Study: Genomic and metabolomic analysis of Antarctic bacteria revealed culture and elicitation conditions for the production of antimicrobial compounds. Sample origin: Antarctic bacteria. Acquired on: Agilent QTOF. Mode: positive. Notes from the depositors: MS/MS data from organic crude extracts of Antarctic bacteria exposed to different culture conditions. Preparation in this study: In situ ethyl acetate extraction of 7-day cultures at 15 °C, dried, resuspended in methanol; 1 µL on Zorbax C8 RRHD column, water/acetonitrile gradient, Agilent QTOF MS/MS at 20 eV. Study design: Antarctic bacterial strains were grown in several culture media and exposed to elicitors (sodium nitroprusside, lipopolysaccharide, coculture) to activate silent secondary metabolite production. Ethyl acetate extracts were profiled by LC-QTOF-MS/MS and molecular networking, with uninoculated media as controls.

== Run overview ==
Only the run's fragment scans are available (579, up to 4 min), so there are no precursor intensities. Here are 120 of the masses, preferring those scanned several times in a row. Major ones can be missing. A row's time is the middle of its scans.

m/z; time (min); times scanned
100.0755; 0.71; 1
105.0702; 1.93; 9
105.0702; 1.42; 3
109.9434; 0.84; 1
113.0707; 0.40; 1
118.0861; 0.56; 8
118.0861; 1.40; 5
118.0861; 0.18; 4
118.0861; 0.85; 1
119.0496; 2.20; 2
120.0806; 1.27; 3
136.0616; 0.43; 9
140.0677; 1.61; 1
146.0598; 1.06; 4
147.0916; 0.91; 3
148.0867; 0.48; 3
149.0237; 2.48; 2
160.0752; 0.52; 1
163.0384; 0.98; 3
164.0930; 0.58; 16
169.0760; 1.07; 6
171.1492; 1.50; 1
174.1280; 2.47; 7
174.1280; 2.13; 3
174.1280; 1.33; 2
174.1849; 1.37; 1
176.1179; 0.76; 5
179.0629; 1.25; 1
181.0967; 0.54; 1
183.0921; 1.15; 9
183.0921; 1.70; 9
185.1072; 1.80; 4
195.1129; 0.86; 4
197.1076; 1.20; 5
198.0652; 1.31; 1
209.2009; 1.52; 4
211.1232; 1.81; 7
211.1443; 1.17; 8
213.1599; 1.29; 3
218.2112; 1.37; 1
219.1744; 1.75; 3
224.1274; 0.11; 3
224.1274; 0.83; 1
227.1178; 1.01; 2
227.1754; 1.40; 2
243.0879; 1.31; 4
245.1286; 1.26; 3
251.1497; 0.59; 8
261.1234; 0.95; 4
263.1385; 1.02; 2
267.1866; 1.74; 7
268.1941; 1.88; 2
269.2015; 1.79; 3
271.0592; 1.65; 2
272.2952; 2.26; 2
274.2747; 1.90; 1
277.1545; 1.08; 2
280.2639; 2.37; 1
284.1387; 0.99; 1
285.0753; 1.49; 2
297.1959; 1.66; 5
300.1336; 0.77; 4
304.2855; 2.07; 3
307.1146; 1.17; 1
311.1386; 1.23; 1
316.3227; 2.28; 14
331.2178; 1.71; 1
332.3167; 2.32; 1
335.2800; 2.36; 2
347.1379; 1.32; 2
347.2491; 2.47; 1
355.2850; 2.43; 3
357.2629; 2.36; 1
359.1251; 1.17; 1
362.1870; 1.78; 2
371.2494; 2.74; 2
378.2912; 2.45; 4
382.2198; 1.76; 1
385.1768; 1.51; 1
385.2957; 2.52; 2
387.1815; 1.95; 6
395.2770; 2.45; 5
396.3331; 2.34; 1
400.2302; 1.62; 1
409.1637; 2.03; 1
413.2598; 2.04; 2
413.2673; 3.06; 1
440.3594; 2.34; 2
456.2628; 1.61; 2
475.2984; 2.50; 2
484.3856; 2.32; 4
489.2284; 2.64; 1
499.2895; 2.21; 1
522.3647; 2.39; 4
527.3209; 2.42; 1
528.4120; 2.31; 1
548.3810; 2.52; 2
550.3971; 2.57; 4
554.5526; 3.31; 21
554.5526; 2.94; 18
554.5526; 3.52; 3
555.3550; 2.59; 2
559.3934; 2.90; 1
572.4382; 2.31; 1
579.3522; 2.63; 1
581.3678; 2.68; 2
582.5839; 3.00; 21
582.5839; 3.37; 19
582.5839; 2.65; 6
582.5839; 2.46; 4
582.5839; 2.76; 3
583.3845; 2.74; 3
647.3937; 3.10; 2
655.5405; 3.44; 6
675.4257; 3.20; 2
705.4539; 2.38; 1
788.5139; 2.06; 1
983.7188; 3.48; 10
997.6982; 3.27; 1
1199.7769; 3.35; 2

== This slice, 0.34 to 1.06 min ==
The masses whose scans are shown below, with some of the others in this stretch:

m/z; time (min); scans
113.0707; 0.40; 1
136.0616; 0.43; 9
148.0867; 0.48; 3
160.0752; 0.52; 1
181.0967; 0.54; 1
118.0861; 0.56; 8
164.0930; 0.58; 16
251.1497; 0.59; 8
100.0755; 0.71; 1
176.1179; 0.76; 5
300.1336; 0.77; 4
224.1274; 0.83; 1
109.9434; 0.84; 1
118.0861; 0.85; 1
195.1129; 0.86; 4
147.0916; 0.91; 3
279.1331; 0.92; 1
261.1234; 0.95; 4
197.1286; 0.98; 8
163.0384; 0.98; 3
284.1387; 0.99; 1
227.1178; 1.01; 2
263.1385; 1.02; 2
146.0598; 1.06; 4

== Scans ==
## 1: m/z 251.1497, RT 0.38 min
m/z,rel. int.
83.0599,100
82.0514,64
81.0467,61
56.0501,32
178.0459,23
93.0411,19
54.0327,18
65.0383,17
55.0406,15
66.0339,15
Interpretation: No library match. Formula: undetermined. Small ions: 66.0339 C4H4N+, 56.0501 C3H6N+, 54.0327 C3H4N+.

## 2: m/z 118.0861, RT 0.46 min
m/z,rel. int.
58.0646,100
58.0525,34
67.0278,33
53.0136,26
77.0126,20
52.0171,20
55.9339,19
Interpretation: Ion formula C5H12NO2+; adduct and structure open. Some main peaks are unassigned, so the spectrum may be mixed.

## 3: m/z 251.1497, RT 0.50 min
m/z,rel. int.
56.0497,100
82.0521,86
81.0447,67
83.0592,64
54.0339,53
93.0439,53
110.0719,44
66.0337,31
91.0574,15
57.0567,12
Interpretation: Best ion formula, uncertain: C12H19N4O2+. Likely class: Carboxylic acids and derivatives.
Fragment ions:
  m/z 110.0719 C5H8N3+ loss of C7H11NO2
  m/z 93.0439 C5H5N2+ loss of C7H14N2O2
  m/z 83.0592 C4H7N2+ loss of C8H12N2O2
  m/z 81.0447 C4H5N2+ loss of C8H14N2O2
  m/z 66.0337 C4H4N+ loss of C8H15N3O2
  m/z 56.0497 C3H6N+ loss of C9H13N3O2
  m/z 54.0339 C3H4N+ loss of C9H15N3O2

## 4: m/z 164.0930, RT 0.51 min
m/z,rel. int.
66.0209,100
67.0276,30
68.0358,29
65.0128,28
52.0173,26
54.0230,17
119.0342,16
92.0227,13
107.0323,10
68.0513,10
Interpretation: Likely 6-dimethylaminopurine, CN(C)c1ncnc2nc[nH]c12 (C7H9N5, [M+H]+).
Ranked candidates for C7H9N5 [M+H]+:
  6-dimethylaminopurine, CN(C)c1ncnc2nc[nH]c12 (83%)
  something else (17%)
Fragment ions:
  m/z 119.0342 C5H3N4+ loss of C2H7N
  m/z 92.0227 C4H2N3+ loss of C3H8N2
  m/z 67.0276 C3H3N2+ loss of C4H7N3
  m/z 65.0128 C3HN2+ loss of C4H9N3
  m/z 52.0173 C3H2N+ loss of C4H8N4

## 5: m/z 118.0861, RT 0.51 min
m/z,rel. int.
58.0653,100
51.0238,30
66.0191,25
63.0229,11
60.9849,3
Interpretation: Ion formula C5H12NO2+; adduct and structure open.
Fragment ions:
  m/z 58.0653 C3H8N+ loss of C2H4O2
  m/z 51.0238 C4H3+

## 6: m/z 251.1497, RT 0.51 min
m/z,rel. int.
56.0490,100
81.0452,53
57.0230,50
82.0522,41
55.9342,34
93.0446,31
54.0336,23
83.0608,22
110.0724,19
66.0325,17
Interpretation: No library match. Formula: undetermined. Small ions: 83.0608 C4H7N2+, 81.0452 C4H5N2+, 56.0490 C3H6N+, 54.0336 C3H4N+.

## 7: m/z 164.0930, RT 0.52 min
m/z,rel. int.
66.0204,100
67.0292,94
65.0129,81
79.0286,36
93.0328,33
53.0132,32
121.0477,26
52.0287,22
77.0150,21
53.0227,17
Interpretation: Likely 6-dimethylaminopurine, CN(C)c1ncnc2nc[nH]c12 (C7H9N5, [M+H]+).
Ranked candidates for C7H9N5 [M+H]+:
  6-dimethylaminopurine, CN(C)c1ncnc2nc[nH]c12 (86%)
  something else (14%)
Fragment ions:
  m/z 79.0286 C4H3N2+ loss of C3H7N3
  m/z 67.0292 C3H3N2+ loss of C4H7N3
  m/z 65.0129 C3HN2+ loss of C4H9N3
  m/z 53.0132 C2HN2+ loss of C5H9N3

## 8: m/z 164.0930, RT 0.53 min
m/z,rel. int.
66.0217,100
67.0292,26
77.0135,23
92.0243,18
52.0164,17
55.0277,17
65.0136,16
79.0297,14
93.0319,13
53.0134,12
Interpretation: Likely 6-dimethylaminopurine, CN(C)c1ncnc2nc[nH]c12 (C7H9N5, [M+H]+).
Ranked candidates for C7H9N5 [M+H]+:
  6-dimethylaminopurine, CN(C)c1ncnc2nc[nH]c12 (86%)
  something else (14%)
Fragment ions:
  m/z 92.0243 C4H2N3+ loss of C3H8N2
  m/z 79.0297 C4H3N2+ loss of C3H7N3
  m/z 77.0135 C4HN2+ loss of C3H9N3
  m/z 67.0292 C3H3N2+ loss of C4H7N3
  m/z 65.0136 C3HN2+ loss of C4H9N3
  m/z 55.0277 C2H3N2+ loss of C5H7N3
  m/z 53.0134 C2HN2+ loss of C5H9N3
  m/z 52.0164 C3H2N+ loss of C4H8N4

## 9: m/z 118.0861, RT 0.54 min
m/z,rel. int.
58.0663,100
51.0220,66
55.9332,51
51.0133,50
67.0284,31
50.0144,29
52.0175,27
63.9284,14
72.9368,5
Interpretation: Best ion formula, uncertain: C5H12NO2+.
Fragment ions:
  m/z 58.0663 C3H8N+ loss of C2H4O2
  m/z 52.0175 C3H2N+
  m/z 51.0220 C4H3+

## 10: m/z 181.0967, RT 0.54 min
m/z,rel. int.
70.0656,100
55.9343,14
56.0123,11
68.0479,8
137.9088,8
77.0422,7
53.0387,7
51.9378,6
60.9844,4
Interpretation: Ion formula C9H13N2O2+; adduct and structure open.
Fragment ions:
  m/z 70.0656 C4H8N+ loss of C5H5NO2
  m/z 68.0479 C4H6N+ loss of C5H7NO2
  m/z 56.0123 C2H2NO+ loss of C7H11NO
  m/z 53.0387 C4H5+ loss of C5H8N2O2

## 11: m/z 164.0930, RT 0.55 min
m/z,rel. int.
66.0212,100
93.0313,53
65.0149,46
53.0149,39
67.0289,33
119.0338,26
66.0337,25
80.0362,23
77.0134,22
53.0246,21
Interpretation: Likely 6-dimethylaminopurine, CN(C)c1ncnc2nc[nH]c12 (C7H9N5, [M+H]+).
Ranked candidates for C7H9N5 [M+H]+:
  6-dimethylaminopurine, CN(C)c1ncnc2nc[nH]c12 (84%)
  something else (16%)
Fragment ions:
  m/z 119.0338 C5H3N4+ loss of C2H7N
  m/z 77.0134 C4HN2+ loss of C3H9N3
  m/z 67.0289 C3H3N2+ loss of C4H7N3
  m/z 66.0337 C4H4N+ loss of C3H6N4
  m/z 53.0149 C2HN2+ loss of C5H9N3

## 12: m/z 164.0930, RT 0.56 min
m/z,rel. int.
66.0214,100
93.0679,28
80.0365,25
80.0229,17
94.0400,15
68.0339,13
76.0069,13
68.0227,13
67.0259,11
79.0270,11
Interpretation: Likely 6-dimethylaminopurine, CN(C)c1ncnc2nc[nH]c12 (C7H9N5, [M+H]+).
Ranked candidates for C7H9N5 [M+H]+:
  6-dimethylaminopurine, CN(C)c1ncnc2nc[nH]c12 (76%)
  N,N-dimethylpurin-4-amine, CN(C)C12N=CN=CC1=NC=N2 (3%)
  something else (21%)
Fragment ions:
  m/z 94.0400 C4H4N3+ loss of C3H6N2
  m/z 80.0229 C3H2N3+ loss of C4H8N2

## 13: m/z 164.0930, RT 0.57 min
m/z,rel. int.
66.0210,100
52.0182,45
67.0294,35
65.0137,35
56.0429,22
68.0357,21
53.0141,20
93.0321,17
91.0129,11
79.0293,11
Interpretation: Likely 6-dimethylaminopurine, CN(C)c1ncnc2nc[nH]c12 (C7H9N5, [M+H]+).
Ranked candidates for C7H9N5 [M+H]+:
  6-dimethylaminopurine, CN(C)c1ncnc2nc[nH]c12 (85%)
  something else (15%)
Fragment ions:
  m/z 79.0293 C4H3N2+ loss of C3H7N3
  m/z 67.0294 C3H3N2+ loss of C4H7N3
  m/z 65.0137 C3HN2+ loss of C4H9N3
  m/z 53.0141 C2HN2+ loss of C5H9N3
  m/z 52.0182 C3H2N+ loss of C4H8N4

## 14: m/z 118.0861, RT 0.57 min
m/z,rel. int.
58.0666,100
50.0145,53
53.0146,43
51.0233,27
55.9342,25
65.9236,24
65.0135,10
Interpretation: Ion formula C5H12NO2+; adduct and structure open. A better scan would help confirm this.

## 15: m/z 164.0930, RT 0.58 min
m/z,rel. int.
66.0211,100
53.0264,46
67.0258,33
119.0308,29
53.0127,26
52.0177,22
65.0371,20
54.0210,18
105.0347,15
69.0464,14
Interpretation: Likely 6-dimethylaminopurine, CN(C)c1ncnc2nc[nH]c12 (C7H9N5, [M+H]+).
Ranked candidates for C7H9N5 [M+H]+:
  6-dimethylaminopurine, CN(C)c1ncnc2nc[nH]c12 (74%)
  N,N-dimethylpurin-4-amine, CN(C)C12N=CN=CC1=NC=N2 (5%)
  something else (21%)
Fragment ions:
  m/z 53.0127 C2HN2+ loss of C5H9N3
  m/z 52.0177 C3H2N+ loss of C4H8N4

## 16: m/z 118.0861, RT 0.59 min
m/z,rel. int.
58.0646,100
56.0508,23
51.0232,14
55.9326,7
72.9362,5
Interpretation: Ion formula C5H12NO2+; adduct and structure open.
Fragment ions:
  m/z 58.0646 C3H8N+ loss of C2H4O2
  m/z 56.0508 C3H6N+ loss of C2H6O2
  m/z 51.0232 C4H3+

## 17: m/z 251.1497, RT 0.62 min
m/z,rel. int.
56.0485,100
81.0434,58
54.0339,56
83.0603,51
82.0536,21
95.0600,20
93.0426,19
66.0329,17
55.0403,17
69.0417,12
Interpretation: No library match. Formula candidates: C12H19N4O2+ 0.13. Small ions: 83.0603 C4H7N2+, 56.0485 C3H6N+, 54.0339 C3H4N+.

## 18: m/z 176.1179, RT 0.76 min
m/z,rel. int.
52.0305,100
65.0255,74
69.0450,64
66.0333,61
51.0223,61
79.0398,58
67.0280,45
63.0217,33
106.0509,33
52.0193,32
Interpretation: Best ion formula, uncertain: C10H14N3+.
Fragment ions:
  m/z 69.0450 C3H5N2+ loss of C7H9N
  m/z 67.0280 C3H3N2+ loss of C7H11N
  m/z 66.0333 C4H4N+ loss of C6H10N2
  m/z 63.0217 C5H3+ loss of C5H11N3
  m/z 52.0193 C3H2N+ loss of C7H12N2
  m/z 51.0223 C4H3+ loss of C6H11N3

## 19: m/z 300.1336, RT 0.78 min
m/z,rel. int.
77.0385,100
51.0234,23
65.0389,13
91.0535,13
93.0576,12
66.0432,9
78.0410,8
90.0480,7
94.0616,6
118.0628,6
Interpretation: Likely formula C16H17N3O3 ([M+H]+, ion C16H18N3O3+).
Fragment ions:
  m/z 91.0535 C7H7+
  m/z 77.0385 C6H5+
  m/z 65.0389 C5H5+
  m/z 51.0234 C4H3+

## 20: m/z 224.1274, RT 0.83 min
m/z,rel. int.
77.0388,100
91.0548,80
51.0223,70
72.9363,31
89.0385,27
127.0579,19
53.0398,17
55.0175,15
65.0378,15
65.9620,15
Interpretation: Best ion formula, uncertain: C12H18NO3+.
Fragment ions:
  m/z 91.0548 C7H7+ loss of C5H11NO3
  m/z 89.0385 C7H5+ loss of C5H13NO3
  m/z 77.0388 C6H5+ loss of C6H13NO3
  m/z 65.0378 C5H5+ loss of C7H13NO3
  m/z 55.0175 C3H3O+ loss of C9H15NO2
  m/z 53.0398 C4H5+ loss of C8H13NO3
  m/z 51.0223 C4H3+ loss of C8H15NO3

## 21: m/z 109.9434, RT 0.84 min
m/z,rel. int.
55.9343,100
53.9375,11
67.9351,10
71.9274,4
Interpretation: Likely inorganic or metal-containing ion.

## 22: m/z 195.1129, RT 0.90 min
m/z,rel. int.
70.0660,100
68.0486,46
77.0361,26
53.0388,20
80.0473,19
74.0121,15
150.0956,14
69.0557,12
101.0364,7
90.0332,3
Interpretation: [M+H]+ of C10H14N2O2; probably O=C1C2CCCN2C(=O)C2CCCN12 or a near isomer.
Fragment ions:
  m/z 70.0660 C4H8N+ loss of C6H7NO2
  m/z 68.0486 C4H6N+ loss of C6H9NO2
  m/z 53.0388 C4H5+ loss of C6H10N2O2

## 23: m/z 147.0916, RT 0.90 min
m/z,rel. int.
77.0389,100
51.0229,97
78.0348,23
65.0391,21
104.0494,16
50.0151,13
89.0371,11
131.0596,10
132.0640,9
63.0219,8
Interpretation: Ion formula C9H11N2+; adduct and structure open.
Fragment ions:
  m/z 131.0596 C8H7N2+ loss of CH4
  m/z 104.0494 C7H6N+ loss of C2H5N
  m/z 89.0371 C7H5+ loss of C2H6N2
  m/z 78.0348 C5H4N+ loss of C4H7N
  m/z 77.0389 C6H5+ loss of C3H6N2
  m/z 65.0391 C5H5+ loss of C4H6N2
  m/z 63.0219 C5H3+ loss of C4H8N2
  m/z 51.0229 C4H3+ loss of C5H8N2

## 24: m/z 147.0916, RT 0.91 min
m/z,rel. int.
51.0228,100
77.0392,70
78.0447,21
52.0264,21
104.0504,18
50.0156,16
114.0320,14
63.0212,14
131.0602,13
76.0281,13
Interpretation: Likely Dimethylbenzimidazole, Cc1cc2nc[nH]c2cc1C (C9H10N2, [M+H]+).
Ranked candidates for C9H10N2 [M+H]+:
  Dimethylbenzimidazole, Cc1cc2nc[nH]c2cc1C (71%)
  something else (29%)
Fragment ions:
  m/z 131.0602 C8H7N2+ loss of CH4
  m/z 104.0504 C7H6N+ loss of C2H5N
  m/z 77.0392 C6H5+ phenyl
  m/z 63.0212 C5H3+ loss of C4H8N2
  m/z 51.0228 C4H3+ loss of C5H8N2

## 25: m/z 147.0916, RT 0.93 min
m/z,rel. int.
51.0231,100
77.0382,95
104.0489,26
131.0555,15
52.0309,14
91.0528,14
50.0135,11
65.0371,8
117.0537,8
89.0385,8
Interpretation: Ion formula C9H11N2+; adduct and structure open.
Fragment ions:
  m/z 104.0489 C7H6N+ loss of C2H5N
  m/z 91.0528 C7H7+ loss of C2H4N2
  m/z 89.0385 C7H5+ loss of C2H6N2
  m/z 77.0382 C6H5+ loss of C3H6N2
  m/z 65.0371 C5H5+ loss of C4H6N2
  m/z 51.0231 C4H3+ loss of C5H8N2

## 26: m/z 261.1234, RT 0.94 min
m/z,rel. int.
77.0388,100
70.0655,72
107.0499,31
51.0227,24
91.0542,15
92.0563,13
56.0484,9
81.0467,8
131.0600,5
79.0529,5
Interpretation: [M+H]+ of C14H16N2O3; probably cyclo(tyrosyl-prolyl), O=C1NC(Cc2ccc(O)cc2)C(=O)N2CCCC12 or a near isomer. Likely class: Carboxylic acids and derivatives.
Fragment ions:
  m/z 131.0600 C8H7N2+ loss of C6H10O3
  m/z 107.0499 C7H7O+ loss of C7H10N2O2
  m/z 91.0542 C7H7+ loss of C7H10N2O3
  m/z 79.0529 C6H7+ loss of C8H10N2O3
  m/z 77.0388 C6H5+ loss of C8H12N2O3
  m/z 70.0655 C4H8N+ loss of C10H9NO3
  m/z 56.0484 C3H6N+
  m/z 51.0227 C4H3+

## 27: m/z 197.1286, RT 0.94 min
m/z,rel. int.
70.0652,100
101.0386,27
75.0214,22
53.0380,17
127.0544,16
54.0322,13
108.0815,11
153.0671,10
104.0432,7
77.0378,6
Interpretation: Ion formula C10H17N2O2+; adduct and structure open. A better scan would help confirm this.
Fragment ions:
  m/z 108.0815 C7H10N+ loss of C3H7NO2
  m/z 101.0386 C8H5+
  m/z 77.0378 C6H5+ loss of C4H12N2O2
  m/z 70.0652 C4H8N+ loss of C6H9NO2
  m/z 54.0322 C3H4N+ loss of C7H13NO2
  m/z 53.0380 C4H5+ loss of C6H12N2O2

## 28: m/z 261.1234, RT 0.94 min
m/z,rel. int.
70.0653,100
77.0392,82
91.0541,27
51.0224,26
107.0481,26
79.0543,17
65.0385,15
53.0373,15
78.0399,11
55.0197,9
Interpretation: cyclo(tyrosyl-prolyl), O=C1NC(Cc2ccc(O)cc2)C(=O)N2CCCC12 or a close isomer (C14H16N2O3, [M+H]+). Likely class: Carboxylic acids and derivatives.
Fragment ions:
  m/z 107.0481 C7H7O+ loss of C7H10N2O2
  m/z 91.0541 C7H7+ loss of C7H10N2O3
  m/z 79.0543 C6H7+ loss of C8H10N2O3
  m/z 77.0392 C6H5+ loss of C8H12N2O3
  m/z 70.0653 C4H8N+ loss of C10H9NO3
  m/z 65.0385 C5H5+ loss of C9H12N2O3
  m/z 53.0373 C4H5+
  m/z 51.0224 C4H3+

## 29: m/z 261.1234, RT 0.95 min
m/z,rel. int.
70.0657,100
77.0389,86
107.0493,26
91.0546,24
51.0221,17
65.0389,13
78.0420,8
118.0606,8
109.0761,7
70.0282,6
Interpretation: cyclo(tyrosyl-prolyl), O=C1NC(Cc2ccc(O)cc2)C(=O)N2CCCC12 or a close isomer (C14H16N2O3, [M+H]+). Likely class: Carboxylic acids and derivatives.
Fragment ions:
  m/z 109.0761 C6H9N2+ loss of C8H8O3
  m/z 107.0493 C7H7O+ loss of C7H10N2O2
  m/z 91.0546 C7H7+ loss of C7H10N2O3
  m/z 77.0389 C6H5+ loss of C8H12N2O3
  m/z 70.0657 C4H8N+ loss of C10H9NO3
  m/z 70.0282 C3H4NO+ loss of C11H13NO2
  m/z 65.0389 C5H5+ loss of C9H12N2O3
  m/z 51.0221 C4H3+

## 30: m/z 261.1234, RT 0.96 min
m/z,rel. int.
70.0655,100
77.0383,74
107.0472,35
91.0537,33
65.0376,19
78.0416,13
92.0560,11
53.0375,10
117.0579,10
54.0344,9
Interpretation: cyclo(tyrosyl-prolyl), O=C1NC(Cc2ccc(O)cc2)C(=O)N2CCCC12 or a close isomer (C14H16N2O3, [M+H]+). Likely class: Carboxylic acids and derivatives.
Fragment ions:
  m/z 107.0472 C7H7O+ loss of C7H10N2O2
  m/z 91.0537 C7H7+ loss of C7H10N2O3
  m/z 77.0383 C6H5+ loss of C8H12N2O3
  m/z 70.0655 C4H8N+ loss of C10H9NO3
  m/z 65.0376 C5H5+ loss of C9H12N2O3
  m/z 54.0344 C3H4N+
  m/z 53.0375 C4H5+

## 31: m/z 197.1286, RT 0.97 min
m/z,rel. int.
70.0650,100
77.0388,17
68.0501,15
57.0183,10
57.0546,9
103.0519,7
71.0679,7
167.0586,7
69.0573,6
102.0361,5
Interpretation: Ion formula C10H17N2O2+; adduct and structure open.
Fragment ions:
  m/z 77.0388 C6H5+ loss of C4H12N2O2
  m/z 70.0650 C4H8N+ loss of C6H9NO2
  m/z 68.0501 C4H6N+ loss of C6H11NO2

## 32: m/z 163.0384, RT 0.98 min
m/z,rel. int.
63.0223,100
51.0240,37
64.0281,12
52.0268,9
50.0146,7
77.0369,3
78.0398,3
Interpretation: Best ion formula, uncertain: C9H7O3+.
Fragment ions:
  m/z 63.0223 C5H3+ loss of C4H4O3
  m/z 51.0240 C4H3+ loss of C5H4O3

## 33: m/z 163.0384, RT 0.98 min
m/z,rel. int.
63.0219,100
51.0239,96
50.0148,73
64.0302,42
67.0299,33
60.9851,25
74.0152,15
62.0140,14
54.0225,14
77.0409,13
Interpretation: Best ion formula, uncertain: C9H7O3+.
Fragment ions:
  m/z 63.0219 C5H3+ loss of C4H4O3
  m/z 51.0239 C4H3+ loss of C5H4O3

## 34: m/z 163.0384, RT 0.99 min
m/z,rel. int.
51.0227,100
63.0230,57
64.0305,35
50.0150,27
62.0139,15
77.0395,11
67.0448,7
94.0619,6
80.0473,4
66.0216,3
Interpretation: Best ion formula, uncertain: C9H7O3+.
Fragment ions:
  m/z 77.0395 C6H5+ loss of C3H2O3
  m/z 63.0230 C5H3+ loss of C4H4O3
  m/z 51.0227 C4H3+ loss of C5H4O3

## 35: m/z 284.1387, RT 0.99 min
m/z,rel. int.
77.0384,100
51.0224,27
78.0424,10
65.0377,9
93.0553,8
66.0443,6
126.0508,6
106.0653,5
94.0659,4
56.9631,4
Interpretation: Likely formula C16H17N3O2 ([M+H]+, ion C16H18N3O2+).
Ranked candidates for C16H17N3O2 [M+H]+:
  CCN(C(=O)ON=C(N)c1ccccc1)c1ccccc1 (in silico) (8%)
  ethyl 2-(N-phenyldiazenylanilino)acetate, CCOC(=O)CN(N=Nc1ccccc1)c1ccccc1 (4%)
  something else (88%)
Fragment ions:
  m/z 106.0653 C7H8N+ loss of C9H10N2O2
  m/z 94.0659 C6H8N+ loss of C10H10N2O2
  m/z 77.0384 C6H5+
  m/z 65.0377 C5H5+
  m/z 51.0224 C4H3+

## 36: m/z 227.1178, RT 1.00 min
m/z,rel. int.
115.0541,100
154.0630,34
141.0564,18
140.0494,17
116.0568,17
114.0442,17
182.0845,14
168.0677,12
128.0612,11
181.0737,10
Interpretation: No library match. Formula candidates: C14H15N2O+ 0.74. Top candidate: [M+H]+ of C14H14N2O. Assuming C14H15N2O+: assigned ions: 181.0737 C12H9N2+, 154.0630 C11H8N+, 140.0494 C10H6N+, 115.0541 C9H7+.

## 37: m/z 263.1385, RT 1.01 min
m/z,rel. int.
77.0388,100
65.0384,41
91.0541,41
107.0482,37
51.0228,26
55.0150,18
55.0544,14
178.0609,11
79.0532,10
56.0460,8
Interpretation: Likely formula C14H18N2O3 ([M+H]+, ion C14H19N2O3+).
Fragment ions:
  m/z 107.0482 C7H7O+ loss of C7H12N2O2
  m/z 91.0541 C7H7+ loss of C7H12N2O3
  m/z 79.0532 C6H7+ loss of C8H12N2O3
  m/z 77.0388 C6H5+ loss of C8H14N2O3
  m/z 65.0384 C5H5+ loss of C9H14N2O3
  m/z 55.0544 C4H7+
  m/z 51.0228 C4H3+

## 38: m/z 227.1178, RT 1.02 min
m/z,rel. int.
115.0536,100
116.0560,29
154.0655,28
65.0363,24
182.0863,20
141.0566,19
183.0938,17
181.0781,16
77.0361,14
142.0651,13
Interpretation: Ion formula C14H15N2O+; adduct and structure open.
Fragment ions:
  m/z 154.0655 C11H8N+ loss of C3H7NO
  m/z 142.0651 C10H8N+ loss of C4H7NO
  m/z 115.0536 C9H7+ loss of C5H8N2O

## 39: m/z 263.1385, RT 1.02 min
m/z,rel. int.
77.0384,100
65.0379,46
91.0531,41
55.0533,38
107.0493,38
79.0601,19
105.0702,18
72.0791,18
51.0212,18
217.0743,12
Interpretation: Likely formula C14H18N2O3 ([M+H]+, ion C14H19N2O3+).
Fragment ions:
  m/z 107.0493 C7H7O+ loss of C7H12N2O2
  m/z 105.0702 C8H9+ loss of C6H10N2O3
  m/z 91.0531 C7H7+ loss of C7H12N2O3
  m/z 77.0384 C6H5+ loss of C8H14N2O3
  m/z 72.0791 C4H10N+ loss of C10H9NO3
  m/z 65.0379 C5H5+ loss of C9H14N2O3
  m/z 55.0533 C4H7+
  m/z 51.0212 C4H3+

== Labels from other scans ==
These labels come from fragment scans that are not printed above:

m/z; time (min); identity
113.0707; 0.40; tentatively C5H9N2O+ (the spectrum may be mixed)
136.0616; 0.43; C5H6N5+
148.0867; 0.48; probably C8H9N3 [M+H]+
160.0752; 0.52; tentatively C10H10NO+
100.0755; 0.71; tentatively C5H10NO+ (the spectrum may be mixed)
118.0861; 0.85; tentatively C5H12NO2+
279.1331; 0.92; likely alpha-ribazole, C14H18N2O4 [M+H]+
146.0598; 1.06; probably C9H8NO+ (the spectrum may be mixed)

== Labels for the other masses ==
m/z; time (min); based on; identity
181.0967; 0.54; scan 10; C9H13N2O2+
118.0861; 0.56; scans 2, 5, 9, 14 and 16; probably C5H12NO2+ (the spectrum may be mixed)
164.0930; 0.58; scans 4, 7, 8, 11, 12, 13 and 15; likely 6-dimethylaminopurine, C7H9N5 [M+H]+
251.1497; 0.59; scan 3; tentatively C12H19N4O2+
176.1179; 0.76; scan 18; tentatively C10H14N3+
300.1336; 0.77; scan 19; probably C16H17N3O3 [M+H]+
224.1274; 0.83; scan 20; tentatively C12H18NO3+
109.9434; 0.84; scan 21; probably an inorganic or metal-containing ion
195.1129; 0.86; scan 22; likely O=C1C2CCCN2C(=O)C2CCCN12 or an isomer, C10H14N2O2 [M+H]+
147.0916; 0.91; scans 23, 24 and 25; likely Dimethylbenzimidazole, C9H10N2 [M+H]+
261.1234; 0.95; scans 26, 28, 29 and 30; likely cyclo(tyrosyl-prolyl) or an isomer, C14H16N2O3 [M+H]+
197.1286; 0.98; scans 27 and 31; probably C10H17N2O2+
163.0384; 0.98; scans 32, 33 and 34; tentatively C9H7O3+
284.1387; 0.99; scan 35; probably C16H17N3O2 [M+H]+
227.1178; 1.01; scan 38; C14H15N2O+
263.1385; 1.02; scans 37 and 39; probably C14H18N2O3 [M+H]+